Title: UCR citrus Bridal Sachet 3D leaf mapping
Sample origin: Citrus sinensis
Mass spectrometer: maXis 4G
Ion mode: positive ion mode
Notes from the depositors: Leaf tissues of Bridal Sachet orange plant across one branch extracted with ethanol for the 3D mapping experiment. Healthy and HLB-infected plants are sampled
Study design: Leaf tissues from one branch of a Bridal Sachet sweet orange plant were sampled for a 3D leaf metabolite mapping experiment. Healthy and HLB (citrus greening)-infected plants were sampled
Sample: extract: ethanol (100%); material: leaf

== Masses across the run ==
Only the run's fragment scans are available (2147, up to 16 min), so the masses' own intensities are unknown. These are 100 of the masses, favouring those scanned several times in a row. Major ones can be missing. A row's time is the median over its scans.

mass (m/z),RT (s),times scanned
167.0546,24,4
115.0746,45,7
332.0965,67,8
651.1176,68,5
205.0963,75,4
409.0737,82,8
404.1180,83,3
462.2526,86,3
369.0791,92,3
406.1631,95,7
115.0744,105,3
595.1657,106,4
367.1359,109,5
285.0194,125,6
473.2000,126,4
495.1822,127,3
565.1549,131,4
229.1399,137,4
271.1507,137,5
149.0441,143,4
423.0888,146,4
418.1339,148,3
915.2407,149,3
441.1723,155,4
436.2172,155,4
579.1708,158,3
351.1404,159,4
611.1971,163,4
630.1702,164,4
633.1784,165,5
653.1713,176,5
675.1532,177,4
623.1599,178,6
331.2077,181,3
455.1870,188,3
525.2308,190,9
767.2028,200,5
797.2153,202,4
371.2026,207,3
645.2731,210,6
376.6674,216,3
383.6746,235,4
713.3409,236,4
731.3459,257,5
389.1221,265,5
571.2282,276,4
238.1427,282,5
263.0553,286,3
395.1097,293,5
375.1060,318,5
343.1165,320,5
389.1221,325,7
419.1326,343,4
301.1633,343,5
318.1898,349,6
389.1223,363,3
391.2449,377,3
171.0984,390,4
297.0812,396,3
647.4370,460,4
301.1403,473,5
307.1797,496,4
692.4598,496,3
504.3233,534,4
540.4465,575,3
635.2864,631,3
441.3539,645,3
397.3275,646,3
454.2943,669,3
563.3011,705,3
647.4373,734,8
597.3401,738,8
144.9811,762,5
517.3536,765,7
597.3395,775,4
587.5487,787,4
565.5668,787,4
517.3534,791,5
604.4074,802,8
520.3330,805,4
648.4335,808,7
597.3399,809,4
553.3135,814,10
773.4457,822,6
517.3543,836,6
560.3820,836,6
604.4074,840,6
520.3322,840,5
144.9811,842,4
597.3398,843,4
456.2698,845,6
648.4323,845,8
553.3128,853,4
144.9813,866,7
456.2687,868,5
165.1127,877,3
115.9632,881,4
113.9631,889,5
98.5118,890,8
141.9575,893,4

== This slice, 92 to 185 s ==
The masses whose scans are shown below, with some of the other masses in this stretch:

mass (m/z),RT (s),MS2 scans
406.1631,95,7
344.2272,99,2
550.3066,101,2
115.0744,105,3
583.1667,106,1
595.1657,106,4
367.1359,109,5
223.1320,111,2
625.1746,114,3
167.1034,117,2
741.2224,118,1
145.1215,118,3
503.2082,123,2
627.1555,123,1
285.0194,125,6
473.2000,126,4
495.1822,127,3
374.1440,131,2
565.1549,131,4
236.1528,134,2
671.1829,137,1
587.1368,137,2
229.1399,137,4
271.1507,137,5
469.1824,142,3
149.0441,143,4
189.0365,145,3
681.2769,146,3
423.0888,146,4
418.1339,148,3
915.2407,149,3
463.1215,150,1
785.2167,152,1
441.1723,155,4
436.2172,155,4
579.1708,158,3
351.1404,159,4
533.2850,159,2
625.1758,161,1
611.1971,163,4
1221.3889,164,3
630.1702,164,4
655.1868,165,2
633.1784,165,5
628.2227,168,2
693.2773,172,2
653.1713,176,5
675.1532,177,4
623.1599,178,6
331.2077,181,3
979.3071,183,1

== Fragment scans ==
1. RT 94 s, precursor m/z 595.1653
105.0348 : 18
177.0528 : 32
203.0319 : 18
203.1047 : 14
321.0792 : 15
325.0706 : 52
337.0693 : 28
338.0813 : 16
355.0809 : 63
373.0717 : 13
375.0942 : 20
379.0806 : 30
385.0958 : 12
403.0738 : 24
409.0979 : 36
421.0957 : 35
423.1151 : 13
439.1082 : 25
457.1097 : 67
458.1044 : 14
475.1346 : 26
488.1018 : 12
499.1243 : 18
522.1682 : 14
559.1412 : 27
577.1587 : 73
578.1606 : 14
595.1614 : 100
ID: Ion formula C27H31O15+; adduct and structure open. Confidence 1.00.
Peaks:
  177.0528: C10H9O3+
  203.0319: C11H7O4+
  203.1047: C13H15O2+
  321.0792: C12H17O10+
  325.0706: C18H13O6+
  337.0693: C19H13O6+
  355.0809: C19H15O7+
  373.0717: C15H17O11+
  375.0942: C15H19O11+
  385.0958: C13H21O13+
  403.0738: C12H19O15+
  409.0979: C15H21O13+
  421.0957: C16H21O13+
  423.1151: C16H23O13+
  439.1082: C16H23O14+
  457.1097: C23H21O10+
  499.1243: C25H23O11+
  559.1412: C27H27O13+
  577.1587: C27H29O14+
  595.1614: C27H31O15+ (precursor)

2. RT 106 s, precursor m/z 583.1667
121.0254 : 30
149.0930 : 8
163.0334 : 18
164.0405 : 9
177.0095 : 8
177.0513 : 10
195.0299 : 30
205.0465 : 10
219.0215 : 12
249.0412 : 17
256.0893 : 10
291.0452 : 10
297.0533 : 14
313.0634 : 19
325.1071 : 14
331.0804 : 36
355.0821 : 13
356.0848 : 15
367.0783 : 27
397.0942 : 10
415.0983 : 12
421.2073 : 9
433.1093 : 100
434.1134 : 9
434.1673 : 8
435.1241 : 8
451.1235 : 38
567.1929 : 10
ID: Ion C26H31O15+, likely [M+H]+ of C26H30O15; structure open. Confidence 0.92.
Peaks:
  195.0299: C9H7O5+
  325.1071: C19H17O5+
  331.0804: C17H15O7+
  355.0821: C19H15O7+
  397.0942: C14H21O13+
  415.0983: C21H19O9+
  433.1093: C21H21O10+
  435.1241: C21H23O10+
  451.1235: C21H23O11+

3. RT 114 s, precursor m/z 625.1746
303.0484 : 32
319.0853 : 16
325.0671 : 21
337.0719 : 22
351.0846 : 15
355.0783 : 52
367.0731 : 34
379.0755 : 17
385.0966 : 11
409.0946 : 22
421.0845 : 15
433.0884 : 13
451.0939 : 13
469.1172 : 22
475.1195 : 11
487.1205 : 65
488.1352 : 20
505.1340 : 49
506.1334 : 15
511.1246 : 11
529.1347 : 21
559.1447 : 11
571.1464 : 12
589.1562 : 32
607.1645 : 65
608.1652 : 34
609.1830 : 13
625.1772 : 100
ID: Ion formula C28H33O16+; adduct and structure open. Confidence 0.99.
Peaks:
  303.0484: C15H11O7+
  319.0853: C9H19O12+
  325.0671: C18H13O6+
  337.0719: C19H13O6+
  351.0846: C20H15O6+
  355.0783: C19H15O7+
  367.0731: C9H19O15+
  385.0966: C13H21O13+
  409.0946: C15H21O13+
  421.0845: C12H21O16+
  469.1172: C17H25O15+
  475.1195: C23H23O11+
  487.1205: C24H23O11+
  505.1340: C24H25O12+
  529.1347: C26H25O12+
  559.1447: C27H27O13+
  571.1464: C28H27O13+
  589.1562: C28H29O14+
  607.1645: C28H31O15+
  625.1772: C28H33O16+ (precursor)

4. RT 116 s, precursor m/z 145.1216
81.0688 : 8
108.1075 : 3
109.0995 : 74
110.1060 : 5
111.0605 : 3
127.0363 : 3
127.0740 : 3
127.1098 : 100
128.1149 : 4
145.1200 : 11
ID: Ion C8H17O2+, likely [M+H]+ of C8H16O2; structure open. Confidence 0.86.
Structure candidates for C8H16O2 [M+H]+, most likely first:
  Tetrahydro-2,5-dimethyl-2H-pyranmethanol, CC1CCC(C)(CO)OC1 13%
  none of these 87%
Peaks:
  81.0688: C6H9+
  109.0995: C8H13+
  127.1098: C8H15O+

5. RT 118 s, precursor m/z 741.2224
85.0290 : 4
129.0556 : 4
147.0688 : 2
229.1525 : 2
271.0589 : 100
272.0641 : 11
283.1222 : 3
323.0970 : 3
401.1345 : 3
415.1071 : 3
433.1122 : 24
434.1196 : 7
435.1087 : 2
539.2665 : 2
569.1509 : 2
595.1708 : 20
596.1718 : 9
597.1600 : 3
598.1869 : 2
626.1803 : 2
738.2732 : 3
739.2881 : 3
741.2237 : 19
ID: Level 3: related to the [M+H]+ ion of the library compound, CC1OC(OCC2OC(Oc3c(-c4ccc(O)c(O)c4)oc4cc(OC5OC(CO)C(O)C(O)C5O)cc(O)c4c3=O)C(O)C(O)C2O)C(O)C(O)C1O, with -O2 (-31.9898 Da). So [M+H]+ of C33H40O19. Treat the relationship as a lead only.
Peaks:
  85.0290: C4H5O2+
  129.0556: C6H9O3+
  271.0589: C15H11O5+
  433.1122: C21H21O10+
  741.2237: C33H41O19+ (precursor)

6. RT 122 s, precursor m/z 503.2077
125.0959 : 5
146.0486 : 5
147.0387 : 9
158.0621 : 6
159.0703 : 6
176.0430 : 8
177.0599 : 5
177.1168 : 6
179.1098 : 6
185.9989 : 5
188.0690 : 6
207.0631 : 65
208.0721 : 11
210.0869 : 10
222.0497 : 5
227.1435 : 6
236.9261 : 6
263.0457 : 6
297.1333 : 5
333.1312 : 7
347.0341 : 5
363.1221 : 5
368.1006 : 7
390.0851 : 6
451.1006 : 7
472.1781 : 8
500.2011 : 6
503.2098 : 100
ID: Ion formula C21H36NaO12+; adduct and structure open. This ion alone may not settle the call. Confidence 0.91.
Peaks:
  125.0959: C8H13O+
  227.1435: C16H19O+
  297.1333: C15H21O6+
  333.1312: C18H21O6+
  363.1221: C13H24NaO10+
  503.2098: C21H36NaO12+ (precursor)

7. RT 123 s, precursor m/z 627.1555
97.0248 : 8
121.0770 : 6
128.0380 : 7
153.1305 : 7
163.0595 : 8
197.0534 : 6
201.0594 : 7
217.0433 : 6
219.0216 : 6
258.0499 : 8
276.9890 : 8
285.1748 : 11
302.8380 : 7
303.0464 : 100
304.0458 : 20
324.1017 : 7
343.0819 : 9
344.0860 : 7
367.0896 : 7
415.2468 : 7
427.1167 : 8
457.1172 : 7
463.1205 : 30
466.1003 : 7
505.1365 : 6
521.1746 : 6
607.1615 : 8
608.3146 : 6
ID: Ion formula C27H31O17+; adduct and structure open. Confidence 0.98.
Peaks:
  163.0595: C6H11O5+
  201.0594: C5H13O8+
  303.0464: C15H11O7+
  343.0819: C18H15O7+
  427.1167: C26H19O6+
  457.1172: C16H25O15+
  463.1205: C22H23O11+

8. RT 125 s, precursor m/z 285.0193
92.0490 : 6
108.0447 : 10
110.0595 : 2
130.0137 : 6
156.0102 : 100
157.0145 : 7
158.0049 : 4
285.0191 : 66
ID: [M+H]+ of Sulfachloropyridazine (C10H9ClN4O2S); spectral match. Nc1ccc(S(=O)(=O)Nc2ccc(Cl)nn2)cc1 The isomer Sulfaclozine (Nc1ccc(S(=O)(=O)Nc2cncc(Cl)n2)cc1) fits about as well. Class: Benzenoids / Benzene and substituted derivatives.
Peaks:
  92.0490: C6H6N+
  108.0447: C6H6NO+
  110.0595: C6H8NO+
  156.0102: C6H6NO2S+
  285.0191: C10H10ClN4O2S+ (precursor)

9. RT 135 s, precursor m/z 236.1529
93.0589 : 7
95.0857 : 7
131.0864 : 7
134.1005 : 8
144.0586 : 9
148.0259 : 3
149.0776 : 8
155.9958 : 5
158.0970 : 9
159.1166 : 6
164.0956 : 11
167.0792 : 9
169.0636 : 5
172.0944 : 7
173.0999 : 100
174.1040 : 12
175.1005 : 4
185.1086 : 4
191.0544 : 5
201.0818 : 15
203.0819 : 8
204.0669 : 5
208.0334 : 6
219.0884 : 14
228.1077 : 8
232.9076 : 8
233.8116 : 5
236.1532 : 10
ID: Low-mass fragments fit 159.1166 C12H15+. No confident formula. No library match.

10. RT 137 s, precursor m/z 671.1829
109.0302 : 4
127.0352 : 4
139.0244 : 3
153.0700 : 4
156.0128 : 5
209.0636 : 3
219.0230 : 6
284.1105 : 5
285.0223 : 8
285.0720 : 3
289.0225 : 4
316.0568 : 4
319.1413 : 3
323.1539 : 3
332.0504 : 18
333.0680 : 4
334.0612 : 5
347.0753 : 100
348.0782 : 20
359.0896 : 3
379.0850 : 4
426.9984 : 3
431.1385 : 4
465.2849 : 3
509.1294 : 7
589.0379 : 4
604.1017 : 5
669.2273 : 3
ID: Ion C29H35O18+, likely [M+H]+ of C29H34O18; structure open. Confidence 0.92.
Peaks:
  285.0223: C11H9O9+
  347.0753: C17H15O8+
  431.1385: C15H27O14+
  509.1294: C23H25O13+

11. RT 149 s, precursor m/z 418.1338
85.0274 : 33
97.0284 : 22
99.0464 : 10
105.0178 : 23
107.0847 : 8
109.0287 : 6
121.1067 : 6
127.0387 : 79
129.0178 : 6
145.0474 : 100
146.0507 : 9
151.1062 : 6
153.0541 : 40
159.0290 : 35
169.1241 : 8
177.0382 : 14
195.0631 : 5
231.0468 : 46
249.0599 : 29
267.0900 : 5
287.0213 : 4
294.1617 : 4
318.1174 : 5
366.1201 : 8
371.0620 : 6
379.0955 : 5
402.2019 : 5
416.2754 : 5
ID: Ion C17H24NO11+, likely [M+NH4]+ of C17H20O11; structure open. Confidence 0.96. Class: Organooxygen compounds.
Structure candidates for C17H20O11 [M+NH4]+, most likely first:
  COC(=O)c1ccccc1OC1OC(COC(=O)CC(=O)O)C(O)C(O)C1O (in silico) 11%
  none of these 89%
Peaks:
  85.0274: C4H5O2+
  97.0284: C5H5O2+
  105.0178: C3H5O4+
  107.0847: C8H11+
  109.0287: C6H5O2+
  127.0387: C6H7O3+
  129.0178: C5H5O4+
  145.0474: C6H9O4+
  153.0541: C8H9O3+
  159.0290: C6H7O5+
  177.0382: C6H9O6+
  195.0631: C10H11O4+
  231.0468: C9H11O7+
  249.0599: C9H13O8+
  318.1174: C13H20NO8+

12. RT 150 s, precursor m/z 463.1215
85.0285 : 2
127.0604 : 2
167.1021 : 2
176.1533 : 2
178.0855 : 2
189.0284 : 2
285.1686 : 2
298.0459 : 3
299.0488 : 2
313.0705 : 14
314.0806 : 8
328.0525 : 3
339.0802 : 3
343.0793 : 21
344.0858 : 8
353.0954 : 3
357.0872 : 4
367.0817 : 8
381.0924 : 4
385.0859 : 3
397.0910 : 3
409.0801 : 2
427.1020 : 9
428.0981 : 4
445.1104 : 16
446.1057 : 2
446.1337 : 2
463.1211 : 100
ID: Ion formula C22H23O11+; adduct and structure open. Confidence 1.00.
Peaks:
  85.0285: C4H5O2+
  313.0705: C17H13O6+
  343.0793: C18H15O7+
  367.0817: C20H15O7+
  381.0924: C21H17O7+
  397.0910: C21H17O8+
  427.1020: C22H19O9+
  445.1104: C22H21O10+
  463.1211: C22H23O11+ (precursor)

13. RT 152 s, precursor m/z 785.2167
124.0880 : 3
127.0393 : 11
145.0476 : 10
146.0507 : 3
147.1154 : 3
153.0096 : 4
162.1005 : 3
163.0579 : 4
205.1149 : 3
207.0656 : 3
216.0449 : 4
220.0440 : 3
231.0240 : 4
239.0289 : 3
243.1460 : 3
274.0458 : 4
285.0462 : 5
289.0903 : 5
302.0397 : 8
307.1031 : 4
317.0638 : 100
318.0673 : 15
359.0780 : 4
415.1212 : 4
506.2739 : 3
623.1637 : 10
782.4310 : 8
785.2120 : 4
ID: Ion C34H41O21+, likely [M+H]+ of C34H40O21; structure open. Confidence 0.92.
Peaks:
  127.0393: C6H7O3+
  145.0476: C6H9O4+
  163.0579: C6H11O5+
  285.0462: C8H13O11+
  289.0903: C12H17O8+
  307.1031: C12H19O9+
  317.0638: C16H13O7+
  785.2120: C34H41O21+ (precursor)

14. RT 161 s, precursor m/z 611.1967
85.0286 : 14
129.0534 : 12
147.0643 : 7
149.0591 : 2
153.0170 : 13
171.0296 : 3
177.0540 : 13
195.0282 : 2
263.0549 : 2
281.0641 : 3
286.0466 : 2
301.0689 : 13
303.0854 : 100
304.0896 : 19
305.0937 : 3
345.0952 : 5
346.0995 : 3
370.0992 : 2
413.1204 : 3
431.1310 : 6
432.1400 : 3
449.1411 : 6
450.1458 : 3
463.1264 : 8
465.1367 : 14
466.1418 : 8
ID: Tentative: Hesperidin (C28H34O15, [M+H]+), COc1ccc(C2CC(=O)c3c(O)cc(OC4OC(COC5OC(C)C(O)C(O)C5O)C(O)C(O)C4O)cc3O2)cc1O, or a close isomer. The isomer Neohesperidin (COc1ccc(C2CC(=O)c3c(O)cc(OC4OC(CO)C(O)C(O)C4OC4OC(C)C(O)C(O)C4O)cc3O2)cc1O) fits about as well. Class: Phenylpropanoids and polyketides > Flavonoids.
Peaks:
  85.0286: C4H5O2+
  129.0534: C6H9O3+
  149.0591: C9H9O2+
  153.0170: C7H5O4+
  171.0296: C7H7O5+
  177.0540: C10H9O3+
  195.0282: C9H7O5+
  263.0549: C13H11O6+
  281.0641: C13H13O7+
  301.0689: C16H13O6+
  303.0854: C16H15O6+
  345.0952: C18H17O7+
  413.1204: C22H21O8+
  431.1310: C22H23O9+
  449.1411: C22H25O10+

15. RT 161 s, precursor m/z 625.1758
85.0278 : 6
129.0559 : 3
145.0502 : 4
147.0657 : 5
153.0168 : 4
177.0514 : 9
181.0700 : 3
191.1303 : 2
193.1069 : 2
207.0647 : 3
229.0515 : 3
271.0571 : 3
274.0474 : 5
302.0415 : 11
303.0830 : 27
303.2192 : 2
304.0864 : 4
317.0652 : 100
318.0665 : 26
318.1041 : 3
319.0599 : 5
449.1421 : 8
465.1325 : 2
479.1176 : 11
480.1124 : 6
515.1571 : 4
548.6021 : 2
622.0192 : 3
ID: Ion formula C28H33O16+; adduct and structure open. Confidence 1.00. Class: Flavonoids.
Peaks:
  85.0278: C4H5O2+
  147.0657: C6H11O4+
  303.0830: C16H15O6+
  317.0652: C16H13O7+
  319.0599: C19H11O5+
  449.1421: C22H25O10+
  479.1176: C22H23O12+

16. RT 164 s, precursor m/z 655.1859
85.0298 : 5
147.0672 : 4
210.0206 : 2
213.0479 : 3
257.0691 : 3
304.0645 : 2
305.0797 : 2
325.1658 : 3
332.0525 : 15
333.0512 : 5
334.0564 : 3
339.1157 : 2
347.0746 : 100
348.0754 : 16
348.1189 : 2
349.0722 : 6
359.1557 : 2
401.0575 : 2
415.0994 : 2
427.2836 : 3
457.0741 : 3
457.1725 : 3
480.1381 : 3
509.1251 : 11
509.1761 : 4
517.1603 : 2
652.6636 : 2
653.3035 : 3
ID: Ion formula C29H35O17+; adduct and structure open. Confidence 1.00. Class: Flavonoids.
Peaks:
  347.0746: C17H15O8+
  509.1251: C23H25O13+

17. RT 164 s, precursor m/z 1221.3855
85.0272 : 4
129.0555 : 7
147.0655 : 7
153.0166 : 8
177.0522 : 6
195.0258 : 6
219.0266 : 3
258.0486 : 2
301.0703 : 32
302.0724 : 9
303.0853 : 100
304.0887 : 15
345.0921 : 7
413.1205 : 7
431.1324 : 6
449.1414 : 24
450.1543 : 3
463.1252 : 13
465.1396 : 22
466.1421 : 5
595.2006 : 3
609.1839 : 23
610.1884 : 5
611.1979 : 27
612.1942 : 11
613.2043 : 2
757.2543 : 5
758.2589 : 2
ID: Elutes with scan 14, and together they fit one molecule, C28H34O15, as [M+H]+ there and [2M+H]+ here. So this ion is probably C56H69O30+.
Peaks:
  85.0272: C4H5O2+
  129.0555: C6H9O3+
  147.0655: C6H11O4+
  153.0166: C7H5O4+
  301.0703: C16H13O6+
  303.0853: C16H15O6+
  345.0921: C25H13O2+
  413.1205: C22H21O8+
  431.1324: C22H23O9+
  449.1414: C22H25O10+

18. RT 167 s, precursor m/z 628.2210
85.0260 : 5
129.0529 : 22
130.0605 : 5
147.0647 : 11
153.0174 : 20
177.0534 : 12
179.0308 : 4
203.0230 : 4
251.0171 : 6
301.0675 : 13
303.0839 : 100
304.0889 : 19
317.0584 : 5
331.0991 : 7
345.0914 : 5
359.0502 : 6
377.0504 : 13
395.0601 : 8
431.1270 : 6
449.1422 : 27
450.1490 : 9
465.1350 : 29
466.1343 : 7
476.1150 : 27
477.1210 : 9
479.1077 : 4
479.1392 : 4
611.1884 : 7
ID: Elutes with scan 14, and the two masses fit one molecule, C28H34O15, as [M+H]+ there and [M+NH4]+ here. [M+NH4]+ of C28H34O15: Hesperidin, COc1ccc(C2CC(=O)c3c(O)cc(OC4OC(COC5OC(C)C(O)C(O)C5O)C(O)C(O)C4O)cc3O2)cc1O, or an isomer much like it. Confidence 0.96.
Structure candidates for C28H34O15 [M+NH4]+, most likely first:
  Hesperidin, COc1ccc(C2CC(=O)c3c(O)cc(OC4OC(COC5OC(C)C(O)C(O)C5O)C(O)C(O)C4O)cc3O2)cc1O 36%
  Neohesperidin, COc1ccc(C2CC(=O)c3c(O)cc(OC4OC(CO)C(O)C(O)C4OC4OC(C)C(O)C(O)C4O)cc3O2)cc1O 11%
  Clematin, COc1cc(C2CC(=O)c3c(O)cc(OC4OC(COC5OC(C)C(O)C(O)C5O)C(O)C(O)C4O)cc3O2)ccc1O 4%
  none of these 49%
Peaks:
  129.0529: C6H9O3+
  147.0647: C6H11O4+
  153.0174: C7H5O4+
  177.0534: C10H9O3+
  251.0171: C11H7O7+
  301.0675: C16H13O6+
  303.0839: C16H15O6+
  331.0991: C14H19O9+
  345.0914: C25H13O2+
  377.0504: C17H13O10+
  395.0601: C17H15O11+
  449.1422: C22H25O10+
  465.1350: C22H25O11+
  466.1343: C21H24NO11+
  479.1392: C19H27O14+

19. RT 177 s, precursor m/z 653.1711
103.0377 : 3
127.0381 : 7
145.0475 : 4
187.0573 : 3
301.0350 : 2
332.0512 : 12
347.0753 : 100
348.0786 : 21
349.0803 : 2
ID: Ion formula C29H33O17+; adduct and structure open. Confidence 1.00.
Peaks:
  127.0381: C6H7O3+
  145.0475: C6H9O4+
  347.0753: C17H15O8+

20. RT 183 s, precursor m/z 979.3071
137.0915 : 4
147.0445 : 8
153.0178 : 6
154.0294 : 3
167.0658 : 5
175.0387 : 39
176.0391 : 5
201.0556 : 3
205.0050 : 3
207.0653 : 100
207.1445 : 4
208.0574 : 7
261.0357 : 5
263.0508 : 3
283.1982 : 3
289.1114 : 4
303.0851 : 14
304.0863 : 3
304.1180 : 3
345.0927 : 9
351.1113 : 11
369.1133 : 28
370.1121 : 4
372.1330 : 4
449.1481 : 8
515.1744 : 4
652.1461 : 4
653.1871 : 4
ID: Ion C45H55O24+, likely [M+H]+ of C45H54O24; structure open. Confidence 0.92.
Peaks:
  147.0445: C9H7O2+
  153.0178: C7H5O4+
  175.0387: C10H7O3+
  207.0653: C11H11O4+
  303.0851: C16H15O6+
  351.1113: C10H23O13+

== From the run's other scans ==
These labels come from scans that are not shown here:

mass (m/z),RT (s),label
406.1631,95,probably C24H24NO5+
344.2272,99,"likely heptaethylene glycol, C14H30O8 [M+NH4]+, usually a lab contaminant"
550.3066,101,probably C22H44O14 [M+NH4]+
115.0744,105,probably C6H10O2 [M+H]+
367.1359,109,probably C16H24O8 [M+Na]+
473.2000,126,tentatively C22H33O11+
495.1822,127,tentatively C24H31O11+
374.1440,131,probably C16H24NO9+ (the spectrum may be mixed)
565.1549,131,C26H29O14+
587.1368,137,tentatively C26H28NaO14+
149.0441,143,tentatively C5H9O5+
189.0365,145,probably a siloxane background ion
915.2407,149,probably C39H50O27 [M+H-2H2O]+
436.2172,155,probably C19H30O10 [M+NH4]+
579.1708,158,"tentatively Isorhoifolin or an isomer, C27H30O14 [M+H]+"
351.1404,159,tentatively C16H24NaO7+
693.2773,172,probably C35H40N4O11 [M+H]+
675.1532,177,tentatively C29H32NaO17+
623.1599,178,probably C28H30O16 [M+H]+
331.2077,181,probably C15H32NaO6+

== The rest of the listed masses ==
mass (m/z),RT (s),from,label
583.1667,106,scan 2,probably C26H30O15 [M+H]+
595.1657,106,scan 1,C27H31O15+
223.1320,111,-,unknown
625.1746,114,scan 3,C28H33O16+
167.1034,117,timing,probably [M+Na]+ of the molecule that gives 145.1215 (C8H16O2)
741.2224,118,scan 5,probably C33H40O19 [M+H]+
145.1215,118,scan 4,probably C8H16O2 [M+H]+
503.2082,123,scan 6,probably C21H36NaO12+
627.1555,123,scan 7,C27H31O17+
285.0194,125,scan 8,"putatively Sulfachloropyridazine or an isomer, C10H9ClN4O2S [M+H]+, often an added standard"
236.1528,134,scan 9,unknown
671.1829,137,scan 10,probably C29H34O18 [M+H]+
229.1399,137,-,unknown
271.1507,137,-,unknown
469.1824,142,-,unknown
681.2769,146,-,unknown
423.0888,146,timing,probably [M+Na]+ of the molecule that gives 418.1339 (C17H20O11)
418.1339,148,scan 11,probably C17H20O11 [M+NH4]+
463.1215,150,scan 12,C22H23O11+
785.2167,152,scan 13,probably C34H40O21 [M+H]+
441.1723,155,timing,probably [M+Na]+ of the molecule that gives 436.2172 (C19H30O10)
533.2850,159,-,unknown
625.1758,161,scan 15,C28H33O16+
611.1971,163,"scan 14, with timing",probably [M+H]+ of the molecule that gives 628.2227 (Hesperidin or an isomer)
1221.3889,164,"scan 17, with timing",probably [2M+H]+ of the molecule that gives 628.2227 (Hesperidin or an isomer)
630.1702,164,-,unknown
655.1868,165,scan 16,C29H35O17+
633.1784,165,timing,probably [M+Na]+ of the molecule that gives 628.2227 (Hesperidin or an isomer)
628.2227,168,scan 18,"Hesperidin or an isomer, C28H34O15 [M+NH4]+"
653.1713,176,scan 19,C29H33O17+
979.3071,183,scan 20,probably C45H54O24 [M+H]+

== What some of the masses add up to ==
- At 118 s, 2 masses probably come from one molecule, C8H16O2: 145.1215 [M+H]+ and 167.1034 [M+Na]+.
- At 148 s, 2 masses probably come from one molecule, C17H20O11: 418.1339 [M+NH4]+ and 423.0888 [M+Na]+.
- At 155 s, 2 masses probably come from one molecule, C19H30O10: 436.2172 [M+NH4]+ and 441.1723 [M+Na]+.
- At 168 s, 4 masses probably come from one molecule, Hesperidin or an isomer (C28H34O15): 628.2227 [M+NH4]+, 611.1971 [M+H]+, 633.1784 [M+Na]+ and 1221.3889 [2M+H]+.